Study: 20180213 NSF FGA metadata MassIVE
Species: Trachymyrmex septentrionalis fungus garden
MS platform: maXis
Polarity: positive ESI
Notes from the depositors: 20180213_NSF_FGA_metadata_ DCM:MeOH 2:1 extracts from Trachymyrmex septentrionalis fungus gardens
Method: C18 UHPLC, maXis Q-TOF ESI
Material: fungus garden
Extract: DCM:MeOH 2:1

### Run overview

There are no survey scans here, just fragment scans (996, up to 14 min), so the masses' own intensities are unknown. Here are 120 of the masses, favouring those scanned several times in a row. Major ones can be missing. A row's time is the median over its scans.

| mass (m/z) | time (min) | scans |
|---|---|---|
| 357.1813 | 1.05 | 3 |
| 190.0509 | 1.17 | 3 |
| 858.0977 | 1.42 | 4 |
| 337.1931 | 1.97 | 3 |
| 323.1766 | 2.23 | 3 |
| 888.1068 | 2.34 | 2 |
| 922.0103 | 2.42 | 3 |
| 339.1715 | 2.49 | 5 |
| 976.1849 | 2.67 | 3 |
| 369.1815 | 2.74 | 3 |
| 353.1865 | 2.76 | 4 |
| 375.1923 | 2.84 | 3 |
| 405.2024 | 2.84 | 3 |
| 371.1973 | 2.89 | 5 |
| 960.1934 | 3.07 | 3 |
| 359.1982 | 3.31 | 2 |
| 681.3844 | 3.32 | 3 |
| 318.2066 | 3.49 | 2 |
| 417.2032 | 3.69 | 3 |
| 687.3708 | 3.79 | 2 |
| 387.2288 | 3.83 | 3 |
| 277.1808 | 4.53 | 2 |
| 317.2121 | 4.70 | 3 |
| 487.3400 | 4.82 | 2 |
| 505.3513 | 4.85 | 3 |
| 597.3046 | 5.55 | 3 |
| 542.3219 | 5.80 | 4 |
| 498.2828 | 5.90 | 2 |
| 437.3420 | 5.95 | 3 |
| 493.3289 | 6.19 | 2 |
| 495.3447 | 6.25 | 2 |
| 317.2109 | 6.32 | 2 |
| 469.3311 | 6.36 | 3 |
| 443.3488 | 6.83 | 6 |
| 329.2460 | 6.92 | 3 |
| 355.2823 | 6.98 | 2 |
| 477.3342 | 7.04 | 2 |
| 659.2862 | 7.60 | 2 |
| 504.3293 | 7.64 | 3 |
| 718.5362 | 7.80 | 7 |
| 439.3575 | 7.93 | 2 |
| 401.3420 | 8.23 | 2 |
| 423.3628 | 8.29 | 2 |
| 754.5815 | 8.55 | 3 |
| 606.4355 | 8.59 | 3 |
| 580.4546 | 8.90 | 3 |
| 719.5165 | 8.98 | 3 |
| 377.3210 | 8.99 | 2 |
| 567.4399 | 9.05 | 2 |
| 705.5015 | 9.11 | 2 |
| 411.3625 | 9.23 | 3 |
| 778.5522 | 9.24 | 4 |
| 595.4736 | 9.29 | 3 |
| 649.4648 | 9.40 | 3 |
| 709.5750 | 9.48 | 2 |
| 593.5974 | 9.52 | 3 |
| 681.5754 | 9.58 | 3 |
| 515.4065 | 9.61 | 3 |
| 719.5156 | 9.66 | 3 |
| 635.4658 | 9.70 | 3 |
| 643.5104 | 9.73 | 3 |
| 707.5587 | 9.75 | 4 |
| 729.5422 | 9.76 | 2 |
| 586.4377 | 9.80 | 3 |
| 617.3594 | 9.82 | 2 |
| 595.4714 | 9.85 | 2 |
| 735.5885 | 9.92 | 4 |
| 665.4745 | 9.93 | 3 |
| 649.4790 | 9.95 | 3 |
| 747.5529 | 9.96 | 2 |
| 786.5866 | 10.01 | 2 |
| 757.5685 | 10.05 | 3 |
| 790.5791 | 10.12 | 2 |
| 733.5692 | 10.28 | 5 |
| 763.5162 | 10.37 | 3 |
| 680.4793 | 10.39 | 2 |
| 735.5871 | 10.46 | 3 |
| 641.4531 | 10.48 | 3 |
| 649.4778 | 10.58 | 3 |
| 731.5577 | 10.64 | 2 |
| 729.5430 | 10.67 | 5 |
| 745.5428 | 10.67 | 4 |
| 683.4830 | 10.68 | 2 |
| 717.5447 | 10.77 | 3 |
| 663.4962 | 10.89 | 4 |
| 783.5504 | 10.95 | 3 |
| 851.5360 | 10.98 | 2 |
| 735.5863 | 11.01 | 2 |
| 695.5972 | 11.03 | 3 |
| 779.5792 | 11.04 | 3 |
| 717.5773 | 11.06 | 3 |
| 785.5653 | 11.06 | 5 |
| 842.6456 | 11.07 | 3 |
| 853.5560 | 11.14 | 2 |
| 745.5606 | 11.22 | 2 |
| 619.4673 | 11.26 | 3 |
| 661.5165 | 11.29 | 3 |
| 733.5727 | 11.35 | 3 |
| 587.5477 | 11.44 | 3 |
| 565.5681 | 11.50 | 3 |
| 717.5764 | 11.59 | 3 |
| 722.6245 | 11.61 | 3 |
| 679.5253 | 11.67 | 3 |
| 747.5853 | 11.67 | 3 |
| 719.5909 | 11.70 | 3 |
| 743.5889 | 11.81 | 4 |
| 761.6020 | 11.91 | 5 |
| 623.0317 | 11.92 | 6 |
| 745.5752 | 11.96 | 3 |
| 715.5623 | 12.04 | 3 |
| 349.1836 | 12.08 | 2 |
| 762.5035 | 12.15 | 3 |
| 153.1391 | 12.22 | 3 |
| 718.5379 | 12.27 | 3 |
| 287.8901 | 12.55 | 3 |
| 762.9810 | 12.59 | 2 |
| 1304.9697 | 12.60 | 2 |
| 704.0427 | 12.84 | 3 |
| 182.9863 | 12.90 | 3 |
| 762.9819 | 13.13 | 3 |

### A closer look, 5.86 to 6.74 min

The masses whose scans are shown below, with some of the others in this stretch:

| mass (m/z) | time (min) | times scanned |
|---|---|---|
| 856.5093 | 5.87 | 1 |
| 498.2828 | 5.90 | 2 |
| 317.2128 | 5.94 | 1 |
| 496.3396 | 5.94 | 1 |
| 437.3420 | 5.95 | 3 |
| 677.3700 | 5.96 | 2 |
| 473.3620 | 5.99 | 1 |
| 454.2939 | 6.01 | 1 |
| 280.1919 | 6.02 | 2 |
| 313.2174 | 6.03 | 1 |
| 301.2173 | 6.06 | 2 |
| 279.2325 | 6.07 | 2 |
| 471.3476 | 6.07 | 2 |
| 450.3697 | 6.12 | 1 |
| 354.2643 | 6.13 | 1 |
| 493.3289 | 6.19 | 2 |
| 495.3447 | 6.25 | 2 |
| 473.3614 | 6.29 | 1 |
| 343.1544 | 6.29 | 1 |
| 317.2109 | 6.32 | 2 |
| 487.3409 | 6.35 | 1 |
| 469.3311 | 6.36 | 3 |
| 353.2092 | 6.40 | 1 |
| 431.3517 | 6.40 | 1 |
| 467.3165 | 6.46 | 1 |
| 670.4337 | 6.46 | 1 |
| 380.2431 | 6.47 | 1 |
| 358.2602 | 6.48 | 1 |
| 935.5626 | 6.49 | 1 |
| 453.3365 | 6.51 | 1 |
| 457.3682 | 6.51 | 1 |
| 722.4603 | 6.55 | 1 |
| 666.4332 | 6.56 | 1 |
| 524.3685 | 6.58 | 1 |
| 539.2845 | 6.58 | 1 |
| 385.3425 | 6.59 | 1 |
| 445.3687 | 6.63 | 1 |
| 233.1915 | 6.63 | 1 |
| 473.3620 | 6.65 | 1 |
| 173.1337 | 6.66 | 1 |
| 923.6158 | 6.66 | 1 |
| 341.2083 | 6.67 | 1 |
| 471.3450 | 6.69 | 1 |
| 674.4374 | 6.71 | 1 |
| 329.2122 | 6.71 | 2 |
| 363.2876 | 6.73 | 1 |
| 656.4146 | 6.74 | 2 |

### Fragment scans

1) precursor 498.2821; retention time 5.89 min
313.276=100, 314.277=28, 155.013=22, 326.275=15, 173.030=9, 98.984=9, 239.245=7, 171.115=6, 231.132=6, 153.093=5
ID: Tentative composition C22H45NO9P+.

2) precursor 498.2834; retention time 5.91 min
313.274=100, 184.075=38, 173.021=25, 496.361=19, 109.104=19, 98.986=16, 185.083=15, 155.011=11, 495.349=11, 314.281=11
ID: Tentatively the lipid LPS 16:0 (C22H44NO9P, [M+H]+).
Peaks: 313.274 = C19H37O3+ (C3H8NO6P lost); 184.075 = C12H10NO+; 173.021 = C3H10O6P+; 155.011 = C3H8O5P+

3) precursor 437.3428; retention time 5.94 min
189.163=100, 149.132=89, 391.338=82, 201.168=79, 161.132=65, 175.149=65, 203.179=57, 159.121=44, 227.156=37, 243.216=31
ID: Composition C30H45O2+; not identified further.

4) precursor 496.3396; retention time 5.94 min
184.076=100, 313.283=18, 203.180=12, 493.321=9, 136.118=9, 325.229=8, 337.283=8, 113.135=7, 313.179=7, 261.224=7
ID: Tentative composition C24H51NO7P+.
Peaks: 313.179 = C13H30O6P+ (C11H21NO lost); 203.180 = C15H23+; 184.076 = C12H10NO+

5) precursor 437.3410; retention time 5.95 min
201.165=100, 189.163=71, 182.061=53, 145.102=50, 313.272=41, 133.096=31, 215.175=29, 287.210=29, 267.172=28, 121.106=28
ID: Tentative composition C30H45O2+. Some main peaks are unassigned, so the spectrum may be mixed.

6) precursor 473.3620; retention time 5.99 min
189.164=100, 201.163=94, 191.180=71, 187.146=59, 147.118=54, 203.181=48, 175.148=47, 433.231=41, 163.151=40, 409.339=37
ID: Composition C30H49O4+; not identified further.

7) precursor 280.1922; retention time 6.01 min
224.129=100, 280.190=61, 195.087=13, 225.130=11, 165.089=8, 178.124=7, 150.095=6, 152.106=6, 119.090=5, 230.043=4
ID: Likely formula C16H25NO3 ([M+H]+, ion C16H26NO3+).
Peaks: 280.190 = precursor; 224.129 = C12H18NO3+ (C4H8 lost); 165.089 = C10H13O2+ (C6H13NO lost); 152.106 = C9H14NO+ (C7H12O2 lost)

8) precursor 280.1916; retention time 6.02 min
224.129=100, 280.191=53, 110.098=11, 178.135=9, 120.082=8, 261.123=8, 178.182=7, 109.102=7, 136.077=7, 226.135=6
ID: Tentative composition C16H26NO3+.
Peaks: 280.191 = precursor; 224.129 = C12H18NO3+ (C4H8 lost); 136.077 = C8H10NO+ (C8H16O2 lost); 120.082 = C8H10N+ (C8H16O3 lost); 109.102 = C8H13+ (C8H13NO3 lost)

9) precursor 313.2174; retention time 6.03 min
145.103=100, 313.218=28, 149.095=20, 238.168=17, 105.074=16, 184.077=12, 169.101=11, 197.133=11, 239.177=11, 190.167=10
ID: Tentative composition C21H29O2+.

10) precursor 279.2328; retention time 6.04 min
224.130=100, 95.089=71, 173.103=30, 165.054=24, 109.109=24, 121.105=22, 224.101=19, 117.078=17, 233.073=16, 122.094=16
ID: Composition C18H31O2+; not identified further. This scan alone may not settle the call. Some main peaks are unassigned, so the spectrum may be mixed.

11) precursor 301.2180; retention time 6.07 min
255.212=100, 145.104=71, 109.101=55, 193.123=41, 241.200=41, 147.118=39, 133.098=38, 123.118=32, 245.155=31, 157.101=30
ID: Tentative composition C20H29O2+.

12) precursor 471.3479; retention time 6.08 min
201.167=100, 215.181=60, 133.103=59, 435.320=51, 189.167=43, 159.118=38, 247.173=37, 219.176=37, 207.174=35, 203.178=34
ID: Composition C30H47O4+; not identified further. Some main peaks are unassigned, so the spectrum may be mixed.

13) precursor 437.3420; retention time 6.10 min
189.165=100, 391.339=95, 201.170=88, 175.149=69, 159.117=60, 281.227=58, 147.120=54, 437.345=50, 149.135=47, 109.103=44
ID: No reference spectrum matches. Formula: undetermined. Losses from the precursor: CH2O2 to 391.339. Low-mass fragments fit 159.117 C12H15+.

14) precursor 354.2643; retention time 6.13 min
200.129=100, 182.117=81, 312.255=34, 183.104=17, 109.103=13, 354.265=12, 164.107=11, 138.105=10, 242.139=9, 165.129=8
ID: Composition C20H36NO4+; not identified further.
Peaks: 354.265 = precursor; 312.255 = C18H34NO3+ (C2H2O lost); 242.139 = C12H20NO4+ (C8H16 lost); 200.129 = C10H18NO3+ (C10H18O lost); 182.117 = C10H16NO2+ (C10H20O2 lost); 164.107 = C10H14NO+ (C10H22O3 lost)

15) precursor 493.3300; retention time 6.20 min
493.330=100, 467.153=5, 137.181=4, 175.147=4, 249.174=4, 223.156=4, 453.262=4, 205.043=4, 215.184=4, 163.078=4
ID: Tentative composition C30H46NaO4+. Another ion of the same compound would help confirm this.

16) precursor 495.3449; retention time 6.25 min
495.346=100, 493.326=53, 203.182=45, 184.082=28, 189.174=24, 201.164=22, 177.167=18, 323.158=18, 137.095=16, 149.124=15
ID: Composition C30H48NaO4+; not identified further. Another ion of the same compound would help confirm this. Some main peaks are unassigned, so the spectrum may be mixed.

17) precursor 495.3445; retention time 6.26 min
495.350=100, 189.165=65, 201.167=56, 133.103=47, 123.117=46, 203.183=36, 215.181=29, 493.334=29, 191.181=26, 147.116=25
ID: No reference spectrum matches. Formula: undetermined. Low-mass fragments fit 147.116 C11H15+, 123.117 C9H15+.

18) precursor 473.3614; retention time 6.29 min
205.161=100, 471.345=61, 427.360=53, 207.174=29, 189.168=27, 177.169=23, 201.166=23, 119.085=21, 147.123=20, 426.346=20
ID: Composition C30H49O4+; not identified further.

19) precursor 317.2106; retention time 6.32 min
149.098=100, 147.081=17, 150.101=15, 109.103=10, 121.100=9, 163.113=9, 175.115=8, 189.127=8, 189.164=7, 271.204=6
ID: Likely formula C20H28O3 ([M+H]+, ion C20H29O3+). Some main peaks are unassigned, so the spectrum may be mixed.

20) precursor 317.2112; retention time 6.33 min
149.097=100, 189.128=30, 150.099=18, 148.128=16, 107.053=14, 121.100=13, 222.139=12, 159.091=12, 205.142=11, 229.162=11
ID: Likely formula C20H28O3 ([M+H]+, ion C20H29O3+).
Candidates for C20H28O3 [M+H]+, with the chance of each: Cinerin i, CC=CCC1=C(C)C(OC(=O)C2C(C=C(C)C)C2(C)C)CC1=O: 0.38; 12-Hydroxydehydroabietic Acid, CC(C)c1cc2c(cc1O)C1(C)CCCC(C)(C(=O)O)C1CC2: 0.09; other: 0.53
Peaks: 189.128 = C13H17O+ (C7H12O2 lost); 149.097 = C10H13O+ (C10H16O2 lost); 121.100 = C9H13+ (C11H16O3 lost)

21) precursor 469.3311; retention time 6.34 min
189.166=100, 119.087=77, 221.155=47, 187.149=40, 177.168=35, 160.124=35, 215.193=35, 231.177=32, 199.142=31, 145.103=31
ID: Tentative composition C30H45O4+. Some main peaks are unassigned, so the spectrum may be mixed.

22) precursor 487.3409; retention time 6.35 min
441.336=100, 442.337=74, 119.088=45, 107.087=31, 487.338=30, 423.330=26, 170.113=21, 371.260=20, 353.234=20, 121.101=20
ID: Composition C30H47O5+; not identified further. Some main peaks are unassigned, so the spectrum may be mixed.

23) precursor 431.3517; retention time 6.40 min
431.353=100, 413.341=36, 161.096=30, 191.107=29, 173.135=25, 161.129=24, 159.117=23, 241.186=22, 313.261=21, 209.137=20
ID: Composition C28H47O3+; not identified further.

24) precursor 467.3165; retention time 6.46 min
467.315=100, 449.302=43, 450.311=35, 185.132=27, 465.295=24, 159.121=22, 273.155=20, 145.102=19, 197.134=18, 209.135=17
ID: Tentative composition C30H43O4+. Some main peaks are unassigned, so the spectrum may be mixed.

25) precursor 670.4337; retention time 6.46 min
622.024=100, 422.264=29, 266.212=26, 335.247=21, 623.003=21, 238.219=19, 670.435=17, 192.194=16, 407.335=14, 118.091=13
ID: Tentative composition C33H60N5O9+. This scan alone may not settle the call.

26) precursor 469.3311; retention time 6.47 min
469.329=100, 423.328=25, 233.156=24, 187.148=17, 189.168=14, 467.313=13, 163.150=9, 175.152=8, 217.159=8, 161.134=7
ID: Composition C30H45O4+; not identified further.

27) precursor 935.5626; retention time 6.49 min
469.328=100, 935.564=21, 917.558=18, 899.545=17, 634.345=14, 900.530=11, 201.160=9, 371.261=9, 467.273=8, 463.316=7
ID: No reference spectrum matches. Formula: undetermined. Losses from the precursor: H2O + NH3 to 900.530, 2 H2O to 899.545.

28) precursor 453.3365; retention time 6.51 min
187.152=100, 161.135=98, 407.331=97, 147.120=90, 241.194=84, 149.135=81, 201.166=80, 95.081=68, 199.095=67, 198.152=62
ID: Tentative composition C30H45O3+. Some main peaks are unassigned, so the spectrum may be mixed.

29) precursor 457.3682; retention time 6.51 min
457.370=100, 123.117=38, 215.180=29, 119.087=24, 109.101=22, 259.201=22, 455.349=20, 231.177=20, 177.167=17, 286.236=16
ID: Composition C30H49O3+; not identified further.

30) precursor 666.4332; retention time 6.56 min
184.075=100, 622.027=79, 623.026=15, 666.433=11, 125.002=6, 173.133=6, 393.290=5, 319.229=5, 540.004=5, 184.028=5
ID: Tentative composition C33H65NO10P+. Likely class: Glycerophospholipids.
Peaks: 666.433 = precursor; 173.133 = C13H17+

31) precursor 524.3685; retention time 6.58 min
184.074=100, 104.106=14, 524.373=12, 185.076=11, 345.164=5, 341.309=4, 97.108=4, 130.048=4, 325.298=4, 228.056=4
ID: Level 3: LPC 18:0 | C26H54NO7P | [M+H]+. The spectrum gives chain length, not branching or attachment site.
Peaks: 104.106 = C5H14NO+

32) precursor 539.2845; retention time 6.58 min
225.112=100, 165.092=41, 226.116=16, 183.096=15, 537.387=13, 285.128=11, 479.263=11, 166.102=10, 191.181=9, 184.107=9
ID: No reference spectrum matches. Formula: undetermined. Losses from the precursor: C2H4O2 to 479.263.

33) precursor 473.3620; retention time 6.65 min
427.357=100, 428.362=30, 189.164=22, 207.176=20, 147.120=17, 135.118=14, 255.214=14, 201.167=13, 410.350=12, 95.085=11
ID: Likely formula C30H48O4 ([M+H]+, ion C30H49O4+). Likely class: Prenol lipids.
Candidates for C30H48O4 [M+H]+, with the chance of each: Hederagenin, CC1(C)CCC2(C(=O)O)CCC3(C)C(=CCC4C5(C)CCC(O)C(C)(CO)C5CCC43C)C2C1: 0.14; Maslinic acid, CC1(C)CCC2(C(=O)O)CCC3(C)C(=CCC4C5(C)CC(O)C(O)C(C)(C)C5CCC43C)C2C1: 0.09; Corosolic acid, CC1CCC2(C(=O)O)CCC3(C)C(=CCC4C5(C)CC(O)C(O)C(C)(C)C5CCC43C)C2C1C: 0.05; 24-hydroxyursolic acid, CC1CCC2(C(=O)O)CCC3(C)C(=CCC4C5(C)CCC(O)C(C)(CO)C5CCC43C)C2C1C: 0.03; other: 0.69
Peaks: 427.357 = C29H47O2+ (CH2O2 lost); 189.164 = C14H21+; 95.085 = C7H11+

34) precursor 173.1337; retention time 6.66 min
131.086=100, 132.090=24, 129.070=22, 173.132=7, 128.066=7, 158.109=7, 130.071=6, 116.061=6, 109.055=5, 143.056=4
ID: Composition C13H17+; not identified further.
Candidates for C13H18O [M+H-H2O]+, with the chance of each: 4-(4-propan-2-ylphenyl)but-3-en-2-ol, CC(O)C=Cc1ccc(C(C)C)cc1: 0.06; 2-(5,6,7,8-tetrahydronaphthalen-2-yl)propan-2-ol, CC(C)(O)c1ccc2c(c1)CCCC2: 0.05; other: 0.89
Peaks: 173.132 = precursor; 131.086 = C10H11+ (C3H6 lost); 129.070 = C10H9+ (C3H8 lost)

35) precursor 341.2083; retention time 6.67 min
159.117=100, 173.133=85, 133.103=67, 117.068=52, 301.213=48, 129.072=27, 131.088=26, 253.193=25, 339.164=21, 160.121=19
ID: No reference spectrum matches. Formula: undetermined. Low-mass fragments fit 173.133 C13H17+, 159.117 C12H15+.

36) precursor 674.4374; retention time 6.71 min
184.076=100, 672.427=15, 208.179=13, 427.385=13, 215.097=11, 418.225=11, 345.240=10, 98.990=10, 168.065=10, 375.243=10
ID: Probably PS 29:1, C35H66NO10P, as [M+H-H2O]+.
Peaks: 345.240 = C22H33O3+; 184.076 = C12H10NO+; 168.065 = C8H10NO3+

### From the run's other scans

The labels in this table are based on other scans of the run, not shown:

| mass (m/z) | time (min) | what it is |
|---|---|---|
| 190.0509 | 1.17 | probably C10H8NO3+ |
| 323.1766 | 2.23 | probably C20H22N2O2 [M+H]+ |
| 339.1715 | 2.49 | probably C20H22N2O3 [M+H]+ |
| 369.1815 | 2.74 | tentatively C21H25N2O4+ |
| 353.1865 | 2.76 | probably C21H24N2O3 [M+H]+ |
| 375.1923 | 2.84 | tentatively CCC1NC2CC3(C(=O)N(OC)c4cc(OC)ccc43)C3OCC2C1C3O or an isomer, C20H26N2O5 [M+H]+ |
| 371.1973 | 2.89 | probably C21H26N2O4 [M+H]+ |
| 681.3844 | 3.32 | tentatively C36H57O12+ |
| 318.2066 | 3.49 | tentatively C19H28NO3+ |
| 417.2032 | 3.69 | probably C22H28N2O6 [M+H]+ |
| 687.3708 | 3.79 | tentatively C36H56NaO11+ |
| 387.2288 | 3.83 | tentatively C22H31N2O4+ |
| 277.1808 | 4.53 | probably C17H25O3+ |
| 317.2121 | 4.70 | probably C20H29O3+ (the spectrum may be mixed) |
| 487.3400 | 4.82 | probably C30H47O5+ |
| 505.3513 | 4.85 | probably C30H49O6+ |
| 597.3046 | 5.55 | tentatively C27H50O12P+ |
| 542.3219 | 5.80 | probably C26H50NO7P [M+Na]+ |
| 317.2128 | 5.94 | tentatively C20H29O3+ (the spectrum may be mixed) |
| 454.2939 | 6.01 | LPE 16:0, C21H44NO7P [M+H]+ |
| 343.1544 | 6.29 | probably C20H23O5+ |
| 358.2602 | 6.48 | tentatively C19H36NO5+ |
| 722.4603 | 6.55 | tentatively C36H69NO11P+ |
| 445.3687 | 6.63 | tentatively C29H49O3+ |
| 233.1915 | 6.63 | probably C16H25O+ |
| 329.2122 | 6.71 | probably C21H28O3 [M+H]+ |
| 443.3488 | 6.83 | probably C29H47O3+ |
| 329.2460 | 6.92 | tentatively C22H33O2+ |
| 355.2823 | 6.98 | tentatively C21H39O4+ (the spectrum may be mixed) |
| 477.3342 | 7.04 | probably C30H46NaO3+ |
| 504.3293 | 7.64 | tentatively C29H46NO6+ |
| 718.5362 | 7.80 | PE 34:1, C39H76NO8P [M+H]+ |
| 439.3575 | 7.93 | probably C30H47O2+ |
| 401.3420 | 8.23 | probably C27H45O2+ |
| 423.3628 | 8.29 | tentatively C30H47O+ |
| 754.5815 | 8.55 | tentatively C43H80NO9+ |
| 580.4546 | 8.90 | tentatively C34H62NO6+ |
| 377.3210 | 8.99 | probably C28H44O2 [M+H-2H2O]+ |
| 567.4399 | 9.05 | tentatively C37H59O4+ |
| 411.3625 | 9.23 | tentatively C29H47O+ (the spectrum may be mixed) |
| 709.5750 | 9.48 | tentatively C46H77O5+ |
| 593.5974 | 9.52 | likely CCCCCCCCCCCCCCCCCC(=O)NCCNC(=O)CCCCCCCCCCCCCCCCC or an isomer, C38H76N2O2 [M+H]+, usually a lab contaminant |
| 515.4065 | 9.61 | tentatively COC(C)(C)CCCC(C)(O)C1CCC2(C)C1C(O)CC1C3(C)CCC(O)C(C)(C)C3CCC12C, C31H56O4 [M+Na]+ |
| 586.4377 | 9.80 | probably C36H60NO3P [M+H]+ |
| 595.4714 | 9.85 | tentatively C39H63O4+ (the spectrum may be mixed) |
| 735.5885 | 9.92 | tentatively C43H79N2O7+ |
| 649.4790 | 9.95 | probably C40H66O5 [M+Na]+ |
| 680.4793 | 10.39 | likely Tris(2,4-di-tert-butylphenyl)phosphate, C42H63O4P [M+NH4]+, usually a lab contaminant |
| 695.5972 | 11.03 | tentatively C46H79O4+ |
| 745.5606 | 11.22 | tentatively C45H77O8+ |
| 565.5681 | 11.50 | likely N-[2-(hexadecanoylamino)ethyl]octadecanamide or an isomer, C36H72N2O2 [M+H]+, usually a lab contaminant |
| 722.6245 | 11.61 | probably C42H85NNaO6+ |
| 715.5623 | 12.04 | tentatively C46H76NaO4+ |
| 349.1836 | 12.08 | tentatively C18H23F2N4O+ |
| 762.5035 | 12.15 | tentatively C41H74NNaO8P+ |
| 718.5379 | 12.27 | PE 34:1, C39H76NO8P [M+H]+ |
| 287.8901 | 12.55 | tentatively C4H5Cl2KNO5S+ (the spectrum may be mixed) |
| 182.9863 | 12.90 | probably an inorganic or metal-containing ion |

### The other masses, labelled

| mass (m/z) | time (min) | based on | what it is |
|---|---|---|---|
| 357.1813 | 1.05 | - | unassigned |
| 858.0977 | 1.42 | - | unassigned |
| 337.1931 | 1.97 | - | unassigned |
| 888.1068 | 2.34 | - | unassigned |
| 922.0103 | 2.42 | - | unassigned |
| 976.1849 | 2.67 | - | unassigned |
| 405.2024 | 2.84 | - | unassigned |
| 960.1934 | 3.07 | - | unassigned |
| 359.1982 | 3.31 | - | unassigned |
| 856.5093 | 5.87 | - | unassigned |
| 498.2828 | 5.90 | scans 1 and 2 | tentatively LPS 16:0, C22H44NO9P [M+H]+ |
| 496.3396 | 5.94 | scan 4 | tentatively C24H51NO7P+ |
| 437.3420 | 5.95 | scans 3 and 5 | probably C30H45O2+ |
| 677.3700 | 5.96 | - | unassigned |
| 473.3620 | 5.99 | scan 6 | probably C30H49O4+ |
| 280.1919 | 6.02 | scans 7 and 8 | probably C16H25NO3 [M+H]+ |
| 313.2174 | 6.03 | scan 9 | tentatively C21H29O2+ |
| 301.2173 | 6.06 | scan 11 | tentatively C20H29O2+ |
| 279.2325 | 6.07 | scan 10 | probably C18H31O2+ (the spectrum may be mixed) |
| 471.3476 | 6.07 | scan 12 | probably C30H47O4+ (the spectrum may be mixed) |
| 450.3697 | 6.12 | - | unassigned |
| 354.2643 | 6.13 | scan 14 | C20H36NO4+ |
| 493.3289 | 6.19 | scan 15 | tentatively C30H46NaO4+ |
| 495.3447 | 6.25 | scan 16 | probably C30H48NaO4+ (the spectrum may be mixed) |
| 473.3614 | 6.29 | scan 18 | probably C30H49O4+ |
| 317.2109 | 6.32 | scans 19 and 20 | probably C20H28O3 [M+H]+ (the spectrum may be mixed) |
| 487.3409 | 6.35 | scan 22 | probably C30H47O5+ (the spectrum may be mixed) |
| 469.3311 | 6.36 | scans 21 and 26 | tentatively C30H45O4+ (the spectrum may be mixed) |
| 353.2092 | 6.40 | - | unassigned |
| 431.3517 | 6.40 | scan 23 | probably C28H47O3+ |
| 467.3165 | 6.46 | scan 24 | tentatively C30H43O4+ (the spectrum may be mixed) |
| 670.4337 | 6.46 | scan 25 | tentatively C33H60N5O9+ |
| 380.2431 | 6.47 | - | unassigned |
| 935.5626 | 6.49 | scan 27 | unassigned |
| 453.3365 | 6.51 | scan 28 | tentatively C30H45O3+ (the spectrum may be mixed) |
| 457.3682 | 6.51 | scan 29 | probably C30H49O3+ |
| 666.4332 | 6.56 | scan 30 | tentatively C33H65NO10P+ |
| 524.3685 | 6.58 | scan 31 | LPC 18:0, C26H54NO7P [M+H]+ |
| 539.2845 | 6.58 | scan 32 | unassigned |
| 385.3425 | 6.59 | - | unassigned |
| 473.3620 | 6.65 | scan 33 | probably C30H48O4 [M+H]+ |
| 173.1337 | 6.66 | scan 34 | C13H17+ |
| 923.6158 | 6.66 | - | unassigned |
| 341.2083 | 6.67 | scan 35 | unassigned |
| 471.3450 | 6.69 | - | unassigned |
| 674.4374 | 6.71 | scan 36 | likely PS 29:1, C35H66NO10P [M+H-H2O]+ |
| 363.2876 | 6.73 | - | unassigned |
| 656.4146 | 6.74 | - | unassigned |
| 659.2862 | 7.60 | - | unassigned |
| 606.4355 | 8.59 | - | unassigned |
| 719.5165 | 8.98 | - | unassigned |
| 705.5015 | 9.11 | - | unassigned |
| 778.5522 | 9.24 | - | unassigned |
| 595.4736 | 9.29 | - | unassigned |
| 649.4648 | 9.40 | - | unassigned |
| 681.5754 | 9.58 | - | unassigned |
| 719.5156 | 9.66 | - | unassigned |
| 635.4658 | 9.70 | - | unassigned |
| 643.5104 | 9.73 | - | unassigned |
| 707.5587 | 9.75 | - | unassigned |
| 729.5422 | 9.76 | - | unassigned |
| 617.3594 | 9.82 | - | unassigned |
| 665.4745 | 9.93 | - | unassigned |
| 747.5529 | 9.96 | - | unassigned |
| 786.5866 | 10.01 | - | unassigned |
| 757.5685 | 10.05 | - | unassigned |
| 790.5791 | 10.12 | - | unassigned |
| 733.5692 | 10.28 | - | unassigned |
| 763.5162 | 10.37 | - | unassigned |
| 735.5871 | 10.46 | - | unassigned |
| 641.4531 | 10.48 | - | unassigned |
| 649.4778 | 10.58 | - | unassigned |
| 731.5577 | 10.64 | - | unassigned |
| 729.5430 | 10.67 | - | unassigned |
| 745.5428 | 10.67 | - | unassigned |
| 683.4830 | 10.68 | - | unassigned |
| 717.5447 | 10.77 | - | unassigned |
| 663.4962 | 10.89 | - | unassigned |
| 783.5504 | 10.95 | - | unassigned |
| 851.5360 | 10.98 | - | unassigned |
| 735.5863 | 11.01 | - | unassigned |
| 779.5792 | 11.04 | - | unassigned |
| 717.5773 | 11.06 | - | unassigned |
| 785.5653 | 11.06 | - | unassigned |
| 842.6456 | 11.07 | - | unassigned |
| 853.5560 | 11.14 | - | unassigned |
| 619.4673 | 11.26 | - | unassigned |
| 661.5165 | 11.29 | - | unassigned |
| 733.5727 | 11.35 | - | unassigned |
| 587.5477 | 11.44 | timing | probably [M+Na]+ of the molecule that gives 565.5681 (likely N-[2-(hexadecanoylamino)ethyl]octadecanamide or an isomer), usually a lab contaminant |
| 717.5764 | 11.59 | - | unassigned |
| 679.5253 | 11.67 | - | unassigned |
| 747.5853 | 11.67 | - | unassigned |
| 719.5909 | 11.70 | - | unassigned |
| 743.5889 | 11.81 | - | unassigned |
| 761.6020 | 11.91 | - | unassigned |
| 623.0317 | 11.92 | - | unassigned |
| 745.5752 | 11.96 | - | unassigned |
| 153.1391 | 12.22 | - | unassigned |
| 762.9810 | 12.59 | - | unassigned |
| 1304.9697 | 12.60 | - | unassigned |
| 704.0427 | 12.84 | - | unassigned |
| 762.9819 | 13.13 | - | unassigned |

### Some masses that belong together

- At 11.50 min, 2 masses probably come from one molecule, likely N-[2-(hexadecanoylamino)ethyl]octadecanamide or an isomer (C36H72N2O2), usually a lab contaminant: 565.5681 [M+H]+ and 587.5477 [M+Na]+.